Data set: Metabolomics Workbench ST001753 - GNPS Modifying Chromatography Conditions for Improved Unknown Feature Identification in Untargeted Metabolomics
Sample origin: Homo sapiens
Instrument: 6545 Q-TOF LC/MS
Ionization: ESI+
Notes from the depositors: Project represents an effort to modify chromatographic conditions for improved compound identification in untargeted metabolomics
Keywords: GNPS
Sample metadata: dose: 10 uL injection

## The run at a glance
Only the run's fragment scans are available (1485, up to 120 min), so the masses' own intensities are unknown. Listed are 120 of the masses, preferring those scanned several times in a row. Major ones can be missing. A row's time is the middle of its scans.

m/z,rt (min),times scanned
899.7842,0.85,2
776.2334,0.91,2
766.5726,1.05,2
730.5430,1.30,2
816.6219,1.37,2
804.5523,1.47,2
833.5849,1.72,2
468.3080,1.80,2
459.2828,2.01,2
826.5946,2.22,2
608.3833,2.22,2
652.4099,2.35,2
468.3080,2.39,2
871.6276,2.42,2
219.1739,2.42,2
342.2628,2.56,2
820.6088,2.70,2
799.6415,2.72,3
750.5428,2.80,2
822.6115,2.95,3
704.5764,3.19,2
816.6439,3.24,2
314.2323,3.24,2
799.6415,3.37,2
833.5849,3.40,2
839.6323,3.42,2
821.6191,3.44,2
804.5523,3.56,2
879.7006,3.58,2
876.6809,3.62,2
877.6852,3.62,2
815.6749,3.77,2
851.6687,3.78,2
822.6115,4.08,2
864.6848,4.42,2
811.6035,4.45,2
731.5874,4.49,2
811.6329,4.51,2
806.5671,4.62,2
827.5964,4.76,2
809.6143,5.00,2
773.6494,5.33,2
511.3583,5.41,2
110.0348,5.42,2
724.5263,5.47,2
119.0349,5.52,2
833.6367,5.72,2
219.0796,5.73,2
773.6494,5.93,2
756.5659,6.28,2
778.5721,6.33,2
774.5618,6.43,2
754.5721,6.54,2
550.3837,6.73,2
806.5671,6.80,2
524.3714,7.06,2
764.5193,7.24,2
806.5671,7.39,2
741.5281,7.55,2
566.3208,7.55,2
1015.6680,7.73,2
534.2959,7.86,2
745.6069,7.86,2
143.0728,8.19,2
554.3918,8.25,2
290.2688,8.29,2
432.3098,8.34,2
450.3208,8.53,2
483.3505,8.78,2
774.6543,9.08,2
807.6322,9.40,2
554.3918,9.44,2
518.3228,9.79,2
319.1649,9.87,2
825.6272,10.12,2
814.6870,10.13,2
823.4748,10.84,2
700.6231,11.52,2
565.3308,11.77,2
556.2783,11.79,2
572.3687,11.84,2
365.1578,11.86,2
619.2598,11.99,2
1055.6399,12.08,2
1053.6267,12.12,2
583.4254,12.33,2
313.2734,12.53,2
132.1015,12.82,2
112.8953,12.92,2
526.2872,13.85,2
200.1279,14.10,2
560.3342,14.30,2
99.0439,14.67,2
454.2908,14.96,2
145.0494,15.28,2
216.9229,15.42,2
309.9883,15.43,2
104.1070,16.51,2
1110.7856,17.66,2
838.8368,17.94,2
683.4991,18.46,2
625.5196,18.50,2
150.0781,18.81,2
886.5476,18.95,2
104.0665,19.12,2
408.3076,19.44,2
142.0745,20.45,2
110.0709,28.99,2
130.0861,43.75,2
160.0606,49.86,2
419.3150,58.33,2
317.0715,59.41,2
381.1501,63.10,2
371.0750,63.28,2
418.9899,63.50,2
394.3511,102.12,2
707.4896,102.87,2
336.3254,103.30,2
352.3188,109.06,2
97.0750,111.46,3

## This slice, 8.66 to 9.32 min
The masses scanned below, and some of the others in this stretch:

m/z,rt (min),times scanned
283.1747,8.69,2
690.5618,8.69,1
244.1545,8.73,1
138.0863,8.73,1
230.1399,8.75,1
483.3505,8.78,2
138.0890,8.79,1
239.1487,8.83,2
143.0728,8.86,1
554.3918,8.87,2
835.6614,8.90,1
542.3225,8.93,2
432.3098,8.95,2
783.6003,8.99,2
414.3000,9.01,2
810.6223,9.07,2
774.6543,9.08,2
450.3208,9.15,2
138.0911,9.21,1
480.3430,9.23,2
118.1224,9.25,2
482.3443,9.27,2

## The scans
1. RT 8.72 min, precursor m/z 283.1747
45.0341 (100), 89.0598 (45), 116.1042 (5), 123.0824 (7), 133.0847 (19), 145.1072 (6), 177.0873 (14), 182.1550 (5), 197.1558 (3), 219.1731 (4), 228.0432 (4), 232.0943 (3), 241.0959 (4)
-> Tentatively Hexaethylene glycol, OCCOCCOCCOCCOCCOCCO (C12H26O7, [M+H]+). The call may need more than this one scan.
Structure candidates for C12H26O7 [M+H]+, most likely first: Hexaethylene glycol, OCCOCCOCCOCCOCCOCCO, p=57%; none of these, p=43%
Peak formulas, by exact mass: 89.0598 C4H9O2+; 45.0341 C2H5O+

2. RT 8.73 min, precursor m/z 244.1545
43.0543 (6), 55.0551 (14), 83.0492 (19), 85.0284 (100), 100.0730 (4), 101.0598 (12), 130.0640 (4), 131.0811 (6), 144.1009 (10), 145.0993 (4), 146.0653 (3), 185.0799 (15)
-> acylcarnitine; CAR 5:1; C12H21NO4; [M+H]+.
Peak formulas, by exact mass: 185.0799 C9H13O4+; 144.1009 C7H14NO2+; 101.0598 C5H9O2+; 85.0284 C4H5O2+; 83.0492 C5H7O+; 55.0551 C4H7+; 43.0543 C3H7+

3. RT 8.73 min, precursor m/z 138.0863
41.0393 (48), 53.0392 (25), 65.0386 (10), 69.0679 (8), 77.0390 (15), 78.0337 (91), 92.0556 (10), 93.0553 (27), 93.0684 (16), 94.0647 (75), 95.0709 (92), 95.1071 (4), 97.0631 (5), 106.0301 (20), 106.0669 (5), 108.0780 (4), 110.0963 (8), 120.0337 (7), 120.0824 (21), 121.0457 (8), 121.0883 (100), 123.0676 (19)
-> By mass alone: 93.0553 C3H9O3+.

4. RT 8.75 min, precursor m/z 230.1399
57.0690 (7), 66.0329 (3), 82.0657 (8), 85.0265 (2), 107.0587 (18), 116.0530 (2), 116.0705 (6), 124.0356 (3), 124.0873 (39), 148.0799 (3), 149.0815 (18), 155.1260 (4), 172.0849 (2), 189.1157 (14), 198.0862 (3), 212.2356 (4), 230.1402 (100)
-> Best ion formula, uncertain: C12H16N5+. The call may need more than this one scan.
Peak formulas, by exact mass: 230.1402 precursor; 149.0815 C7H9N4+; 124.0873 C6H10N3+; 82.0657 C5H8N+; 66.0329 C4H4N+; 57.0690 C4H9+

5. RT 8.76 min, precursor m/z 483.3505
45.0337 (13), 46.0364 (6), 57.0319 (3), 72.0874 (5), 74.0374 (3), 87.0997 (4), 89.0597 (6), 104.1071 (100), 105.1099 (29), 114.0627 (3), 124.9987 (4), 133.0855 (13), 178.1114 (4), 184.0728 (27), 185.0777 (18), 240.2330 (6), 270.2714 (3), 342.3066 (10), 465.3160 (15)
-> By mass alone: 104.1071 C5H14NO+, 89.0597 C4H9O2+, 45.0337 C2H5O+. Possible markers: 104.1071 (choline).

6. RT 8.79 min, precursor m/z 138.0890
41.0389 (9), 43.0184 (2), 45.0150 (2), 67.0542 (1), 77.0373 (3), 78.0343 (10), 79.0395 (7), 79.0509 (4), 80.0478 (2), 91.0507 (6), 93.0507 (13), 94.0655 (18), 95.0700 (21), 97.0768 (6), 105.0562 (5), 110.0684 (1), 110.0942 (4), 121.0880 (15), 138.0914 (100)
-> Neutral losses: CO to 110.0942. By mass alone: 97.0768 C5H9N2+, 94.0655 C6H8N+, 79.0395 C2H7O3+, 78.0343 C5H4N+, 43.0184 C2H3O+, 41.0389 C3H5+.

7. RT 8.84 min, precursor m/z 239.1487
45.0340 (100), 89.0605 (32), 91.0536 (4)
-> Likely formula C10H22O6 ([M+H]+, ion C10H23O6+). This scan alone may not settle the call.
Structure candidates for C10H22O6 [M+H]+, most likely first: pentaethylene glycol, OCCOCCOCCOCCOCCO, p=46%; none of these, p=54%
Peak formulas, by exact mass: 89.0605 C4H9O2+; 45.0340 C2H5O+

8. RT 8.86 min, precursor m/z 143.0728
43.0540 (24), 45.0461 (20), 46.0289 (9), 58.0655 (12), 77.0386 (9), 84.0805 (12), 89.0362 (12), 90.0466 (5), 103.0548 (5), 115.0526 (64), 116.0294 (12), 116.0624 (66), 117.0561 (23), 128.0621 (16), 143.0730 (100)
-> Neutral losses: HCN to 116.0624. By mass alone: 103.0548 C8H7+, 77.0386 C6H5+.

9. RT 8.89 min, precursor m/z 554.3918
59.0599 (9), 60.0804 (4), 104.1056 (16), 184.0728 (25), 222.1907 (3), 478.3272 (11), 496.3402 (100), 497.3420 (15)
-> Best ion formula, uncertain: C26H57N3O7P+.
Peak formulas, by exact mass: 496.3402 C24H51NO7P+; 478.3272 C24H49NO6P+; 184.0728 C5H15NO4P+; 60.0804 C3H10N+; 59.0599 C2H7N2+

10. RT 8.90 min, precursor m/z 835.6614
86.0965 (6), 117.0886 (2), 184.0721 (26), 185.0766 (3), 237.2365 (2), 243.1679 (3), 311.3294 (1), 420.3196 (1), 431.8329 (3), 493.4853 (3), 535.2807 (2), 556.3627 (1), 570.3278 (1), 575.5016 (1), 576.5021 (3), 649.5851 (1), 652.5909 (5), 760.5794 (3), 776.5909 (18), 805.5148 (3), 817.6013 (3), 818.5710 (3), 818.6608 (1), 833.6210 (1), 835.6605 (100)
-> Best ion formula, uncertain: C47H93N2NaO6P+.
Peak formulas, by exact mass: 835.6605 precursor; 776.5909 C44H84NNaO6P+; 243.1679 C10H24N2NaO3+; 86.0965 C5H12N+

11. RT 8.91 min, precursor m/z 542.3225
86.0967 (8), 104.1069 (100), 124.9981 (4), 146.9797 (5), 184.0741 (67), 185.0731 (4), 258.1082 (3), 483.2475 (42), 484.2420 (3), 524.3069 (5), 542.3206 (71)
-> Likely the lipid LPC 20:5 (C28H48NO7P, [M+H]+).
Peak formulas, by exact mass: 542.3206 precursor; 483.2475 C25H40O7P+; 184.0741 C5H15NO4P+; 104.1069 C5H14NO+; 86.0967 C5H12N+

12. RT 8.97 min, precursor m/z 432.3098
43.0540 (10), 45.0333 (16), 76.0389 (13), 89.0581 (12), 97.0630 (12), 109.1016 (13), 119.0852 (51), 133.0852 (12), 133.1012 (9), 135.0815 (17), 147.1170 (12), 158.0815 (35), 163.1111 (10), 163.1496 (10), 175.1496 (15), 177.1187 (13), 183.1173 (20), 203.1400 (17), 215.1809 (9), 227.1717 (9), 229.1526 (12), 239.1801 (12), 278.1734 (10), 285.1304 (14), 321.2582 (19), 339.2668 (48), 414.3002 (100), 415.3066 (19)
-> Likely Glycoursodeoxycholic acid, CC(CCC(=O)NCC(=O)O)C1CCC2C3C(O)CC4CC(O)CCC4(C)C3CCC12C or a close isomer (C26H43NO5, [M+H-H2O]+).
Peak formulas, by exact mass: 415.3066 C26H41NO3+•; 414.3002 C26H40NO3+; 339.2668 C24H35O+; 321.2582 C24H33+; 278.1734 C16H24NO3+; 239.1801 C18H23+; 183.1173 C14H15+; 163.1111 C11H15O+; 158.0815 C7H12NO3+; 147.1170 C11H15+; 133.1012 C10H13+; 119.0852 C9H11+; 109.1016 C8H13+; 76.0389 C2H6NO2+; 45.0333 C2H5O+; 43.0540 C3H7+

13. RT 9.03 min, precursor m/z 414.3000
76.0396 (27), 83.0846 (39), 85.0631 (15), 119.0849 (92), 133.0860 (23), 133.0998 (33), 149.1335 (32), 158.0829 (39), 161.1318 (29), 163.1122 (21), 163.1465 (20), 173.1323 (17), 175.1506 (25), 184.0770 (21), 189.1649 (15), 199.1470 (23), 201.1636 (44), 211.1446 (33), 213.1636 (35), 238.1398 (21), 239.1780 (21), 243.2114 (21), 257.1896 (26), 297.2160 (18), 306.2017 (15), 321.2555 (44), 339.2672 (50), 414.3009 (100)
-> Comes out with scan 12, and the two masses fit one molecule, C26H43NO5, as [M+H-H2O]+ there and [M+H-2H2O]+ here. The ion is then C26H40NO3+.
Peak formulas, by exact mass: 414.3009 precursor; 339.2672 C24H35O+; 321.2555 C24H33+; 257.1896 C18H25O+; 243.2114 C18H27+; 239.1780 C18H23+; 213.1636 C16H21+; 201.1636 C15H21+; 199.1470 C15H19+; 173.1323 C13H17+; 163.1122 C11H15O+; 161.1318 C12H17+; 119.0849 C9H11+; 83.0846 C6H11+; 76.0396 C2H6NO2+

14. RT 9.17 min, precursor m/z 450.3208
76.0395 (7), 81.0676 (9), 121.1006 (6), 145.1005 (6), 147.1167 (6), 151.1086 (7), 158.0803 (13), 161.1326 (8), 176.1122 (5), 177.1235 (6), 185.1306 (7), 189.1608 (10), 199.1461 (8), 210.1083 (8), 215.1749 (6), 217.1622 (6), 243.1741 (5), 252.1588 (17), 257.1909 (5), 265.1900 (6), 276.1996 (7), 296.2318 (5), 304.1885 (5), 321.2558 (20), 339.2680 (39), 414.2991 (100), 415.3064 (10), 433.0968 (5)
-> Likely glycodeoxycholic acid, CC(CCC(=O)NCC(=O)O)C1CCC2C3CCC4CC(O)CCC4(C)C3CC(O)C12C or a close isomer (C26H43NO5, [M+H]+). Likely class: Steroids and steroid derivatives.
Structure candidates for C26H43NO5 [M+H]+, most likely first: glycodeoxycholic acid, CC(CCC(=O)NCC(=O)O)C1CCC2C3CCC4CC(O)CCC4(C)C3CC(O)C12C, p=35%; Glycohyodeoxycholic acid, CC(CCC(=O)NCC(=O)O)C1CCC2C3CC(O)C4CC(O)CCC4(C)C3CCC12C, p=3%; none of these, p=62%
Peak formulas, by exact mass: 414.2991 C26H40NO3+; 339.2680 C24H35O+; 321.2558 C24H33+; 257.1909 C18H25O+; 252.1588 C14H22NO3+; 243.1741 C17H23O+; 161.1326 C12H17+; 158.0803 C7H12NO3+; 147.1167 C11H15+; 145.1005 C11H13+; 121.1006 C9H13+; 76.0395 C2H6NO2+

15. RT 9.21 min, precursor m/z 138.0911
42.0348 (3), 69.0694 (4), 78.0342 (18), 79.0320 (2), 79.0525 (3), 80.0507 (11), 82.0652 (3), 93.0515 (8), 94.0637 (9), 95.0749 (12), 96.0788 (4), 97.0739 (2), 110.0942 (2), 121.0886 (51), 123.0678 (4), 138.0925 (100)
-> The ion is C8H12NO+. This scan alone may not settle the call.
Structure candidates, most likely first: 2,4,6-Trimethylpyridine 1-oxide, Cc1cc(C)[n+]([O-])c(C)c1 as [M+H]+, p=23%; 1-hydroxy-2,4,5-trimethylpyridin-1-ium, Cc1cc(C)[n+](O)cc1C as [M]+, p=12%; 1-hydroxy-2,3,6-trimethylpyridin-1-ium, Cc1ccc(C)[n+](O)c1C as [M]+, p=9%; 1-hydroxy-2,3,4-trimethylpyridin-1-ium, Cc1cc[n+](O)c(C)c1C as [M]+, p=6%; 2,3,5-trimethyl-1-oxidopyridin-1-ium, Cc1cc(C)c(C)[n+]([O-])c1 as [M+H]+, p=4%; none of these, p=46%
Peak formulas, by exact mass: 138.0925 precursor; 121.0886 C8H11N+•; 82.0652 C5H8N+; 78.0342 C5H4N+; 69.0694 C5H9+

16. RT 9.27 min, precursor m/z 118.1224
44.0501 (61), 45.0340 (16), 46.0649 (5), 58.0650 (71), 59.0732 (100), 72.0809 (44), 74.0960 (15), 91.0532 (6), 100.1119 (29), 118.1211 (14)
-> Likely N,N-Diethylethanolamine, CCN(CC)CCO (C6H15NO, [M+H]+).
Structure candidates for C6H15NO [M+H]+, most likely first: N,N-Diethylethanolamine, CCN(CC)CCO, p=80%; none of these, p=20%
Peak formulas, by exact mass: 100.1119 C6H14N+; 74.0960 C4H12N+; 72.0809 C4H10N+; 58.0650 C3H8N+; 46.0649 C2H8N+; 45.0340 C2H5O+; 44.0501 C2H6N+

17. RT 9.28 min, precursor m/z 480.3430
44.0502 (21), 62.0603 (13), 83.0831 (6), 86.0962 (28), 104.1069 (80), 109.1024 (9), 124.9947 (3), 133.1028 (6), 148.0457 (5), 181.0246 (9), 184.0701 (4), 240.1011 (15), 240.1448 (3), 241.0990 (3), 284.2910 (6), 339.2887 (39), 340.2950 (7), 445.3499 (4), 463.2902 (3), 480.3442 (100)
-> Likely formula C24H50NO6P ([M+H]+, ion C24H51NO6P+). Likely class: Glycerophospholipids.
Peak formulas, by exact mass: 480.3442 precursor; 339.2887 C21H39O3+; 104.1069 C5H14NO+; 86.0962 C5H12N+; 62.0603 C2H8NO+; 44.0502 C2H6N+

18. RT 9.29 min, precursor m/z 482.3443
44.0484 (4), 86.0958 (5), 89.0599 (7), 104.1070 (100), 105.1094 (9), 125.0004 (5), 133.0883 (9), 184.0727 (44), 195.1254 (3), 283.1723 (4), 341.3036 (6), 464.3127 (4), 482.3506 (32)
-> By mass alone: 104.1070 C5H14NO+, 89.0599 C4H9O2+, 86.0958 C5H12N+. Possible markers: 104.1070 (choline).

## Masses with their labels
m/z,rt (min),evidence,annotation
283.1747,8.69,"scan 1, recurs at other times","tentatively Hexaethylene glycol, C12H26O7 [M+H]+, usually a lab contaminant (perhaps background, or a peak's tail)"
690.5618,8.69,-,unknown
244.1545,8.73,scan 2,"CAR 5:1, C12H21NO4 [M+H]+"
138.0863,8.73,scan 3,unknown
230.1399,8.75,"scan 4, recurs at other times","tentatively C12H16N5+ (perhaps background, or a peak's tail)"
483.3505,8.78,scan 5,unknown
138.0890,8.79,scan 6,unknown
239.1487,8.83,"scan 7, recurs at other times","probably C10H22O6 [M+H]+ (perhaps background, or a peak's tail)"
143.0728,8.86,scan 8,unknown
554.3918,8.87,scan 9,tentatively C26H57N3O7P+
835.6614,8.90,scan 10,tentatively C47H93N2NaO6P+
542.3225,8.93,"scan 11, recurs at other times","likely LPC 20:5, C28H48NO7P [M+H]+ (perhaps background, or a peak's tail)"
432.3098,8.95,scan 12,"likely Glycoursodeoxycholic acid or an isomer, C26H43NO5 [M+H-H2O]+"
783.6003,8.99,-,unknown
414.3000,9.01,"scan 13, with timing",probably [M+H-2H2O]+ of the molecule that gives 432.3098 (likely Glycoursodeoxycholic acid or an isomer)
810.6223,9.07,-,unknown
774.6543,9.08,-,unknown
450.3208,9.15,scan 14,"likely glycodeoxycholic acid or an isomer, C26H43NO5 [M+H]+"
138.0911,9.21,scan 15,probably C8H12NO+
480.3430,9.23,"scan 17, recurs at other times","probably C24H50NO6P [M+H]+ (perhaps background, or a peak's tail)"
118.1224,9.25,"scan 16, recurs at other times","likely N,N-Diethylethanolamine, C6H15NO [M+H]+, usually a lab contaminant (perhaps background, or a peak's tail)"
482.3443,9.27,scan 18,unknown

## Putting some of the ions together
- At 8.95 min, 2 masses probably come from one molecule, likely Glycoursodeoxycholic acid or an isomer (C26H43NO5): 432.3098 [M+H-H2O]+ and 414.3000 [M+H-2H2O]+.